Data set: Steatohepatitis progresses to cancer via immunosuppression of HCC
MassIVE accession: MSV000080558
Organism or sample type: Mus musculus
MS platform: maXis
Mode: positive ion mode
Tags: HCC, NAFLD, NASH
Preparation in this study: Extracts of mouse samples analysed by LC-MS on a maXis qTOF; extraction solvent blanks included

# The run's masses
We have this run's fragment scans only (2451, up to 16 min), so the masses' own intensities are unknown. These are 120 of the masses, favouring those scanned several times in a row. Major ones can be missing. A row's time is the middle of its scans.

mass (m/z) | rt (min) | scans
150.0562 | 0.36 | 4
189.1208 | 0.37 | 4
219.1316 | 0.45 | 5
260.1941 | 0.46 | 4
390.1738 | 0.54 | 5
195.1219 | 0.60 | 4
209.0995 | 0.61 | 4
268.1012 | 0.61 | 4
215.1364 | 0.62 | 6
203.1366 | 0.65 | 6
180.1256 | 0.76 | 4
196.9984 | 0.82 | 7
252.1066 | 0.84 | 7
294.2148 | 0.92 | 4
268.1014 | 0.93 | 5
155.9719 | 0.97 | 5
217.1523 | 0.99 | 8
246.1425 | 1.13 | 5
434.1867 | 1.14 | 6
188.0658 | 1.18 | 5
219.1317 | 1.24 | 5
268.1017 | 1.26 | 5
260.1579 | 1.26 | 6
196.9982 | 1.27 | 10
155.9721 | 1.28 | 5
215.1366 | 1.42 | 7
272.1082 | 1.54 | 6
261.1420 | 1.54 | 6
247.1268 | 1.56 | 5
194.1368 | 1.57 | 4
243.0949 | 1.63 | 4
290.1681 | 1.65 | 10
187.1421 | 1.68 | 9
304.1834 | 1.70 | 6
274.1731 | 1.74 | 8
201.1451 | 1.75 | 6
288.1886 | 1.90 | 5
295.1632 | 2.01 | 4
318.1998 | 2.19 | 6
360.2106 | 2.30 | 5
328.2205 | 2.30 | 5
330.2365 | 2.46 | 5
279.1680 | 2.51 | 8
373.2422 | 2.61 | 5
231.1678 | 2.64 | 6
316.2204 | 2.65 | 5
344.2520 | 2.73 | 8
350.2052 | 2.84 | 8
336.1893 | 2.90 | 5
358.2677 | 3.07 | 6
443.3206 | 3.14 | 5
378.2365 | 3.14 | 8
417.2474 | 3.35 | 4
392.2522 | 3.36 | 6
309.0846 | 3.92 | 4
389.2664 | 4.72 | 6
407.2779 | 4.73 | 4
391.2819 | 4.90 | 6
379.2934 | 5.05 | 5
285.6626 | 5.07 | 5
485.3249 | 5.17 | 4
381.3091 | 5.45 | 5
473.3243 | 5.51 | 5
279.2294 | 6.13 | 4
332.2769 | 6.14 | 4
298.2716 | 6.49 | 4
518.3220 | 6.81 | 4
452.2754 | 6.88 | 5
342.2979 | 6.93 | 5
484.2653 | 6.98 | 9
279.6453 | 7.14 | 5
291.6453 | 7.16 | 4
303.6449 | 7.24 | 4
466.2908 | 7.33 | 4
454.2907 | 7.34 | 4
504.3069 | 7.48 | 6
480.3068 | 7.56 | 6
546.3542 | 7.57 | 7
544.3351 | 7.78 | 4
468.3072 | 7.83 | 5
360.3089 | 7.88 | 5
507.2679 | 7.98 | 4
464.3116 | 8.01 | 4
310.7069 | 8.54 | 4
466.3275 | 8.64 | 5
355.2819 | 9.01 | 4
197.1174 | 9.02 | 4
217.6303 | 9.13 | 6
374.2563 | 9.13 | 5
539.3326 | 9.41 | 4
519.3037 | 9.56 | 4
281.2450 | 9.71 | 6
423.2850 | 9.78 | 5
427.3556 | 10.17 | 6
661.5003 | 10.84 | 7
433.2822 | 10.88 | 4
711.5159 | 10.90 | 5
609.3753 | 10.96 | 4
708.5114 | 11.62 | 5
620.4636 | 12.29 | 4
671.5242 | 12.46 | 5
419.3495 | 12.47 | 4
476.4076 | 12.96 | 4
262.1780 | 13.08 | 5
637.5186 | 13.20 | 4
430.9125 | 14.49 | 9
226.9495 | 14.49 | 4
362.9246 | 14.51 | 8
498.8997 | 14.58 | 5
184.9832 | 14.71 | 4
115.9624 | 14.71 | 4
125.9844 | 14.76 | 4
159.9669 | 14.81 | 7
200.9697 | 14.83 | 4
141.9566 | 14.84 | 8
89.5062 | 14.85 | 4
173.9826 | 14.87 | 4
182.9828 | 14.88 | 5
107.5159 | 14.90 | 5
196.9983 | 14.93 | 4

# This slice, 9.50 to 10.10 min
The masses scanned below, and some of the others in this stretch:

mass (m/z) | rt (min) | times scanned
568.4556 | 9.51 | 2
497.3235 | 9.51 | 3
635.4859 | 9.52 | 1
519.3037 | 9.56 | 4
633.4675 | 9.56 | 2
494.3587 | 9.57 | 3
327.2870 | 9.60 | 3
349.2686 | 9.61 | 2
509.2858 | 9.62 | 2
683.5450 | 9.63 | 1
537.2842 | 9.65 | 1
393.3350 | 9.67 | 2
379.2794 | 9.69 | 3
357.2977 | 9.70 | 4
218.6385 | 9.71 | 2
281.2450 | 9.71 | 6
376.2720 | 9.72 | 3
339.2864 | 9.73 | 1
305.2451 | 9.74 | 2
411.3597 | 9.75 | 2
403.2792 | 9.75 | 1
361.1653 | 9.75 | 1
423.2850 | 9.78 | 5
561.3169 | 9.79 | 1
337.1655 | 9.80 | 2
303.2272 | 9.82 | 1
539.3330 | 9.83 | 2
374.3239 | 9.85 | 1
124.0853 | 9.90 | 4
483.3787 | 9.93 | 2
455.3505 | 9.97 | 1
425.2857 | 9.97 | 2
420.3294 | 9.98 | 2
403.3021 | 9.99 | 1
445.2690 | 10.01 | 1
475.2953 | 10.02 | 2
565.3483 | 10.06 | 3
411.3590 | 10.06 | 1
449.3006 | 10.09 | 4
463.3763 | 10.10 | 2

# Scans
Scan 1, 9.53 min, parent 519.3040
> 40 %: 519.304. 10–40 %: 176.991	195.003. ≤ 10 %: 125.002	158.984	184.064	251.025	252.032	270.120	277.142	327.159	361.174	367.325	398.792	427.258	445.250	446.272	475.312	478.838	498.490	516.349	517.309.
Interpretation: Likely the lipid LPG O-18:1 (C24H49O8P, [M+Na]+). Another ion of the same compound would help confirm this.
Peak assignments:
- 519.304 C24H49NaO8P+ precursor
- 475.312 C23H49NaO6P+
- 361.174 C15H31NaO6P+
- 327.159 C13H28O7P+
- 176.991 C3H7NaO5P+
- 158.984 C5H4O4P+

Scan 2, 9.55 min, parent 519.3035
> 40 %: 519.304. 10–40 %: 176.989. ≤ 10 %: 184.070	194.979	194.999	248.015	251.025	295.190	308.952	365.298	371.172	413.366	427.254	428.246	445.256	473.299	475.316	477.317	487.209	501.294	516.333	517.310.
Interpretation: Ion formula C24H49NaO8P+; adduct and structure open. Another ion of the same compound would help confirm this.

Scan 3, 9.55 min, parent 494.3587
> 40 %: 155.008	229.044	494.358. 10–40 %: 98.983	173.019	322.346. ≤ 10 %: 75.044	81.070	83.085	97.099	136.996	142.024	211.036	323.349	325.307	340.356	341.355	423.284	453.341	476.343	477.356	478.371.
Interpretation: Ion formula C25H53NO6P+; adduct and structure open. This scan alone may not settle the call. Some main peaks are unassigned, so the spectrum may be mixed.

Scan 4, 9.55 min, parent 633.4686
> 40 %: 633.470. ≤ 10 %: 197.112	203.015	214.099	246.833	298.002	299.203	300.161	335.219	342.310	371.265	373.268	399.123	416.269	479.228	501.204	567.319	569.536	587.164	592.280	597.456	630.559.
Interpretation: Ion formula probably C36H66NaO7+. This scan alone may not settle the call.

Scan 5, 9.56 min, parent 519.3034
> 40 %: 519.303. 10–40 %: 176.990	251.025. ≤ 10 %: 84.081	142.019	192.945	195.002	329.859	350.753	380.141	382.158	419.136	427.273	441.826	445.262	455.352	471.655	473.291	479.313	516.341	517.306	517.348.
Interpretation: Ion formula C24H49NaO8P+; adduct and structure open. Another ion of the same compound would help confirm this.

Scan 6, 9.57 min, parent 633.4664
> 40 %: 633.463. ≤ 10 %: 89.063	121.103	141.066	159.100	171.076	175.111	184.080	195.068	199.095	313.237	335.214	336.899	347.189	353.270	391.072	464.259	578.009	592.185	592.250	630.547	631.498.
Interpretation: Ion formula probably C36H66NaO7+. This scan alone may not settle the call.

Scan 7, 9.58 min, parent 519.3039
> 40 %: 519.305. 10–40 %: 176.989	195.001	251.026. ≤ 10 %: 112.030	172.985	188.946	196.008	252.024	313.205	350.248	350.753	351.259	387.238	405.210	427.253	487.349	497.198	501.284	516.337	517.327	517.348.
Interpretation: Ion formula C24H49NaO8P+; adduct and structure open. Another ion of the same compound would help confirm this.

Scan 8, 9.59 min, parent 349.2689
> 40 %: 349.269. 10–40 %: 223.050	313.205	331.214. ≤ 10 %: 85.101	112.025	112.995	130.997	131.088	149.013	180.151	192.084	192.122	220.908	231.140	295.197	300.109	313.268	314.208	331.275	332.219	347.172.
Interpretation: Ion formula C20H38NaO3+; adduct and structure open. Another ion of the same compound would help confirm this.

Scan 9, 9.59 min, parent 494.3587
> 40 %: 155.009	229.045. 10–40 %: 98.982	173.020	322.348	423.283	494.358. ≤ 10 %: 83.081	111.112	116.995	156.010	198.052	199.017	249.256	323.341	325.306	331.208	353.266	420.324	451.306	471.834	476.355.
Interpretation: Tentatively the lipid LPE O-20:1 (C25H52NO6P, [M+H]+).
Peak assignments:
- 494.358 C25H53NO6P+ precursor
- 423.283 C21H44O6P+
- 322.348 C22H44N+
- 173.020 C3H10O6P+
- 155.009 C3H8O5P+

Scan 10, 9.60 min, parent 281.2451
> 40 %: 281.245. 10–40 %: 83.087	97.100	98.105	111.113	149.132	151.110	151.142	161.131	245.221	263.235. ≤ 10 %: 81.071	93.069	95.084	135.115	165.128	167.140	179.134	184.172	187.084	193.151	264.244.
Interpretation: Ion formula probably C18H33O2+.

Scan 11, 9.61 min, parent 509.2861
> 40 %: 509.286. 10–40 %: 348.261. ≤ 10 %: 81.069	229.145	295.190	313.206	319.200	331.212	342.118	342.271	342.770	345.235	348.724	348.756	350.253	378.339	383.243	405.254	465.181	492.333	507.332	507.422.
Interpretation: Ion formula probably C29H42NaO6+. This scan alone may not settle the call.

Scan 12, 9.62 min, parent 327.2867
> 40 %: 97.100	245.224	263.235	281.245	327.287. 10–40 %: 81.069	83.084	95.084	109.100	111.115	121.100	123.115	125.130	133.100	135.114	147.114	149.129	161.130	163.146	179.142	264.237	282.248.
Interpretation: Ion formula C20H39O3+; adduct and structure open. Class: Fatty Acyls.
Peak assignments:
- 327.287 C20H39O3+ precursor
- 281.245 C18H33O2+
- 263.235 C18H31O+
- 245.224 C18H29+
- 179.142 C12H19O+
- 163.146 C12H19+
- 133.100 C10H13+
- 123.115 C9H15+
- 121.100 C9H13+
- 111.115 C8H15+
- 109.100 C8H13+
- 97.100 C7H13+
- 95.084 C7H11+
- 83.084 C6H11+
- 81.069 C6H9+

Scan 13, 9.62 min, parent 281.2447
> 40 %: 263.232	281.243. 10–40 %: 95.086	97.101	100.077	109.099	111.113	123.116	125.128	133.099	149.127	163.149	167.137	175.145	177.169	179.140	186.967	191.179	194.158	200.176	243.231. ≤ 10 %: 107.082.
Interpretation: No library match. Formula: undetermined. Losses from the precursor: H2O to 263.232. Fragments with one fitting formula: 149.127 C6H17N2O2+, 97.101 C7H13+.

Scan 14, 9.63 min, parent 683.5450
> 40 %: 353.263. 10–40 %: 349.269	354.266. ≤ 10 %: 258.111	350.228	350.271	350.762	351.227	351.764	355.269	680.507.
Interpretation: Ion formula probably C38H76NaO8+.
Peak assignments:
- 353.263 C19H38NaO4+
- 349.269 C20H38NaO3+

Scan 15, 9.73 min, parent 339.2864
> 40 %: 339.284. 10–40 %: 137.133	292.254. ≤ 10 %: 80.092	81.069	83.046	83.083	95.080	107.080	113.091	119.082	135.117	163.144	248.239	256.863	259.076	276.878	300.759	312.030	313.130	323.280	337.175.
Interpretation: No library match. Formula: undetermined. Fragments with one fitting formula: 137.133 C10H17+, 135.117 C10H15+.

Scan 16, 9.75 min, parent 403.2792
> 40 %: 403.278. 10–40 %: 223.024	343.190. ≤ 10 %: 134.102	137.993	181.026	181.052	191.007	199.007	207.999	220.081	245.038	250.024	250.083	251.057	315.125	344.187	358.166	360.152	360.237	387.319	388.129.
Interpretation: Ion formula probably C23H40NaO4+. Another ion of the same compound would help confirm this.

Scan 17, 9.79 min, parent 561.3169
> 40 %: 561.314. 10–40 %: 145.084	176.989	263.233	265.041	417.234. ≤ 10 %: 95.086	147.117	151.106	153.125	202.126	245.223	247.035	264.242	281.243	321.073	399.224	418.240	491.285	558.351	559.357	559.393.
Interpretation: Ion formula C26H51NaO9P+; adduct and structure open. Another ion of the same compound would help confirm this.

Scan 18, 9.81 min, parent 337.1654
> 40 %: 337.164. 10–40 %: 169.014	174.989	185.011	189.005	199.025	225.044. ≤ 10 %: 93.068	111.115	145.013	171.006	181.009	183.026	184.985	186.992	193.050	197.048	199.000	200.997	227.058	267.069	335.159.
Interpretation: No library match. Formula: undetermined. Fragments with one fitting formula: 111.115 C8H15+.

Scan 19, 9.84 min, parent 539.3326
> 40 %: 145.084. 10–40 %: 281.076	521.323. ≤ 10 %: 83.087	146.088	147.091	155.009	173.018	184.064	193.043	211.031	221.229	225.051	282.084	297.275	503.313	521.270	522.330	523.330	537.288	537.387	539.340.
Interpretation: Ion formula probably C26H52O9P+.
Peak assignments:
- 539.340 C26H52O9P+ precursor
- 521.323 C26H50O8P+
- 281.076 C10H18O7P+
- 225.051 C7H14O6P+
- 155.009 C3H8O5P+
- 145.084 C7H13O3+

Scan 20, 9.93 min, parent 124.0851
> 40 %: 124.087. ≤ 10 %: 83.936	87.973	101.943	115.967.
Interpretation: Reads as inorganic or metal-containing ion. This scan alone may not settle the call.

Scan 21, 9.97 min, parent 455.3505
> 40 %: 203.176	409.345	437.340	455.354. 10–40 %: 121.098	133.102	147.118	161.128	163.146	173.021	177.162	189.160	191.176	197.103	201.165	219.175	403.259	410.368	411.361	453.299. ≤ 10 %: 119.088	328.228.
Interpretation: Ion formula C30H47O3+; adduct and structure open.
Possible structures (probability):
- 26% Hederagenin, CC1(C)CCC2(C(=O)O)CCC3(C)C(=CCC4C5(C)CCC(O)C(C)(CO)C5CCC43C)C2C1 as [M+H-H2O]+
- 10% CC1CCC2(C(=O)O)CCC3(C)C(=CCC4C5(C)CC(=O)CC(C)(C)C5CCC43C)C2C1C as [M+H]+
- 4% C=C(C)C1CCC2(C)C(CC=C3C4C(C)C(C)CCC4(C(=O)O)CCC32C)C1(C)CCC=O as [M+H]+
- 4% 3-Hydroxy-11-ursen-28,13-olide, CC1CCC23CCC4(C)C5(C)CCC6C(C)(C)C(O)CCC6(C)C5C=CC4(OC2=O)C3C1C as [M+H]+
- 56% not listed
Peak assignments:
- 455.354 C30H47O3+ precursor
- 437.340 C30H45O2+
- 411.361 C29H47O+
- 409.345 C29H45O+
- 219.175 C15H23O+
- 201.165 C15H21+
- 177.162 C13H21+
- 147.118 C11H15+
- 133.102 C10H13+

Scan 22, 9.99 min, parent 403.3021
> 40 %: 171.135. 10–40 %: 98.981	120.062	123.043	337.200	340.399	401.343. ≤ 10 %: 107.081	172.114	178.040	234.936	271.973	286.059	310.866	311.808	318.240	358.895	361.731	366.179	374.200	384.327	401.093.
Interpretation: Ion formula probably C22H43O6+. This scan alone may not settle the call. Some main peaks are unassigned, so the spectrum may be mixed.

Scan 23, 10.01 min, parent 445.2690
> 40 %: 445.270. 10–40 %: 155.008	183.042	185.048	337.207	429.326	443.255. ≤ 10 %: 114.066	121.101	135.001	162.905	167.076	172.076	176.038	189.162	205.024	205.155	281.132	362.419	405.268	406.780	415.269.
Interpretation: Ion formula probably C21H43NaO6P+. Another ion of the same compound would help confirm this.

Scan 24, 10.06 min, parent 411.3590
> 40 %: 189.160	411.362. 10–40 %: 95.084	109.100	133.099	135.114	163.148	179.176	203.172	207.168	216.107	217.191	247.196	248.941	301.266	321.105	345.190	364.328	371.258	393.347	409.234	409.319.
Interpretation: Ion formula probably C29H47O+. This scan alone may not settle the call. Some main peaks are unassigned, so the spectrum may be mixed.

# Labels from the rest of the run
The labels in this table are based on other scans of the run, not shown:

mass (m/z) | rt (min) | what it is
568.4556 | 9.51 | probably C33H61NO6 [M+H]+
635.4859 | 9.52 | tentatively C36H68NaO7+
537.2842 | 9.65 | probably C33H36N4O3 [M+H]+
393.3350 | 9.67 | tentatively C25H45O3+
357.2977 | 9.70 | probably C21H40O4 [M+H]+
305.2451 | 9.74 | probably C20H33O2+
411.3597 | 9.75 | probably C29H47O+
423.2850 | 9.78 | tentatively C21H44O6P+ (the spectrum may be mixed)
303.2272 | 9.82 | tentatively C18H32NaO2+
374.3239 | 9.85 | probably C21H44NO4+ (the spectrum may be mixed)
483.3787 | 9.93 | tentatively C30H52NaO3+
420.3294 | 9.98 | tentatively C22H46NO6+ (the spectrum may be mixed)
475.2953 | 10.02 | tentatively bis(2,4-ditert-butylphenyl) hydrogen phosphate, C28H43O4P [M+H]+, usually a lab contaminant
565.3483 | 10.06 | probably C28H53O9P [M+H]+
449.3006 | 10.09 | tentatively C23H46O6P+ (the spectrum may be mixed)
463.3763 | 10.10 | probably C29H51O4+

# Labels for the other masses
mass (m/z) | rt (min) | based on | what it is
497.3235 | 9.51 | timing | probably [M+H]+ of the molecule that gives 519.3037 (likely LPG O-18:1)
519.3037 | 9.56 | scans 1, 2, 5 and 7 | likely LPG O-18:1, C24H49O8P [M+Na]+
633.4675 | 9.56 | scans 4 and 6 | tentatively C36H66NaO7+
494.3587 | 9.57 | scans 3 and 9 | tentatively LPE O-20:1, C25H52NO6P [M+H]+
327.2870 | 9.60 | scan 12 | C20H39O3+
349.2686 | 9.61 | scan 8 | probably C20H38NaO3+
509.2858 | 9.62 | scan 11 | tentatively C29H42NaO6+
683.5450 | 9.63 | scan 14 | tentatively C38H76NaO8+
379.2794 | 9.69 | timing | probably [M+Na]+ of the molecule that gives 357.2977 (C21H40O4)
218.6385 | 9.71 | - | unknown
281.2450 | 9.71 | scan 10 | tentatively C18H33O2+
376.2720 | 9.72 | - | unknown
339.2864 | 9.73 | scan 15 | unknown
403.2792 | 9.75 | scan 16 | tentatively C23H40NaO4+
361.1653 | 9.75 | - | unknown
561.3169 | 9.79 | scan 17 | probably C26H51NaO9P+
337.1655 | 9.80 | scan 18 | unknown
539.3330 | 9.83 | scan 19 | tentatively C26H52O9P+
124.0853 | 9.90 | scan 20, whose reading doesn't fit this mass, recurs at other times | unknown (perhaps background, or a peak's tail)
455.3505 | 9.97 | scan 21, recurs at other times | C30H47O3+ (perhaps background, or a peak's tail)
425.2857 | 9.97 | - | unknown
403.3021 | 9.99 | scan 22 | tentatively C22H43O6+ (the spectrum may be mixed)
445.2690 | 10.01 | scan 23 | tentatively C21H43NaO6P+
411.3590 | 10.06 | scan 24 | tentatively C29H47O+ (the spectrum may be mixed)

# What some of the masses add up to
- At 9.56 min, 2 masses probably come from one molecule, likely LPG O-18:1 (C24H49O8P): 519.3037 [M+Na]+ and 497.3235 [M+H]+.
- At 9.70 min, 2 masses probably come from one molecule, C21H40O4: 357.2977 [M+H]+ and 379.2794 [M+Na]+.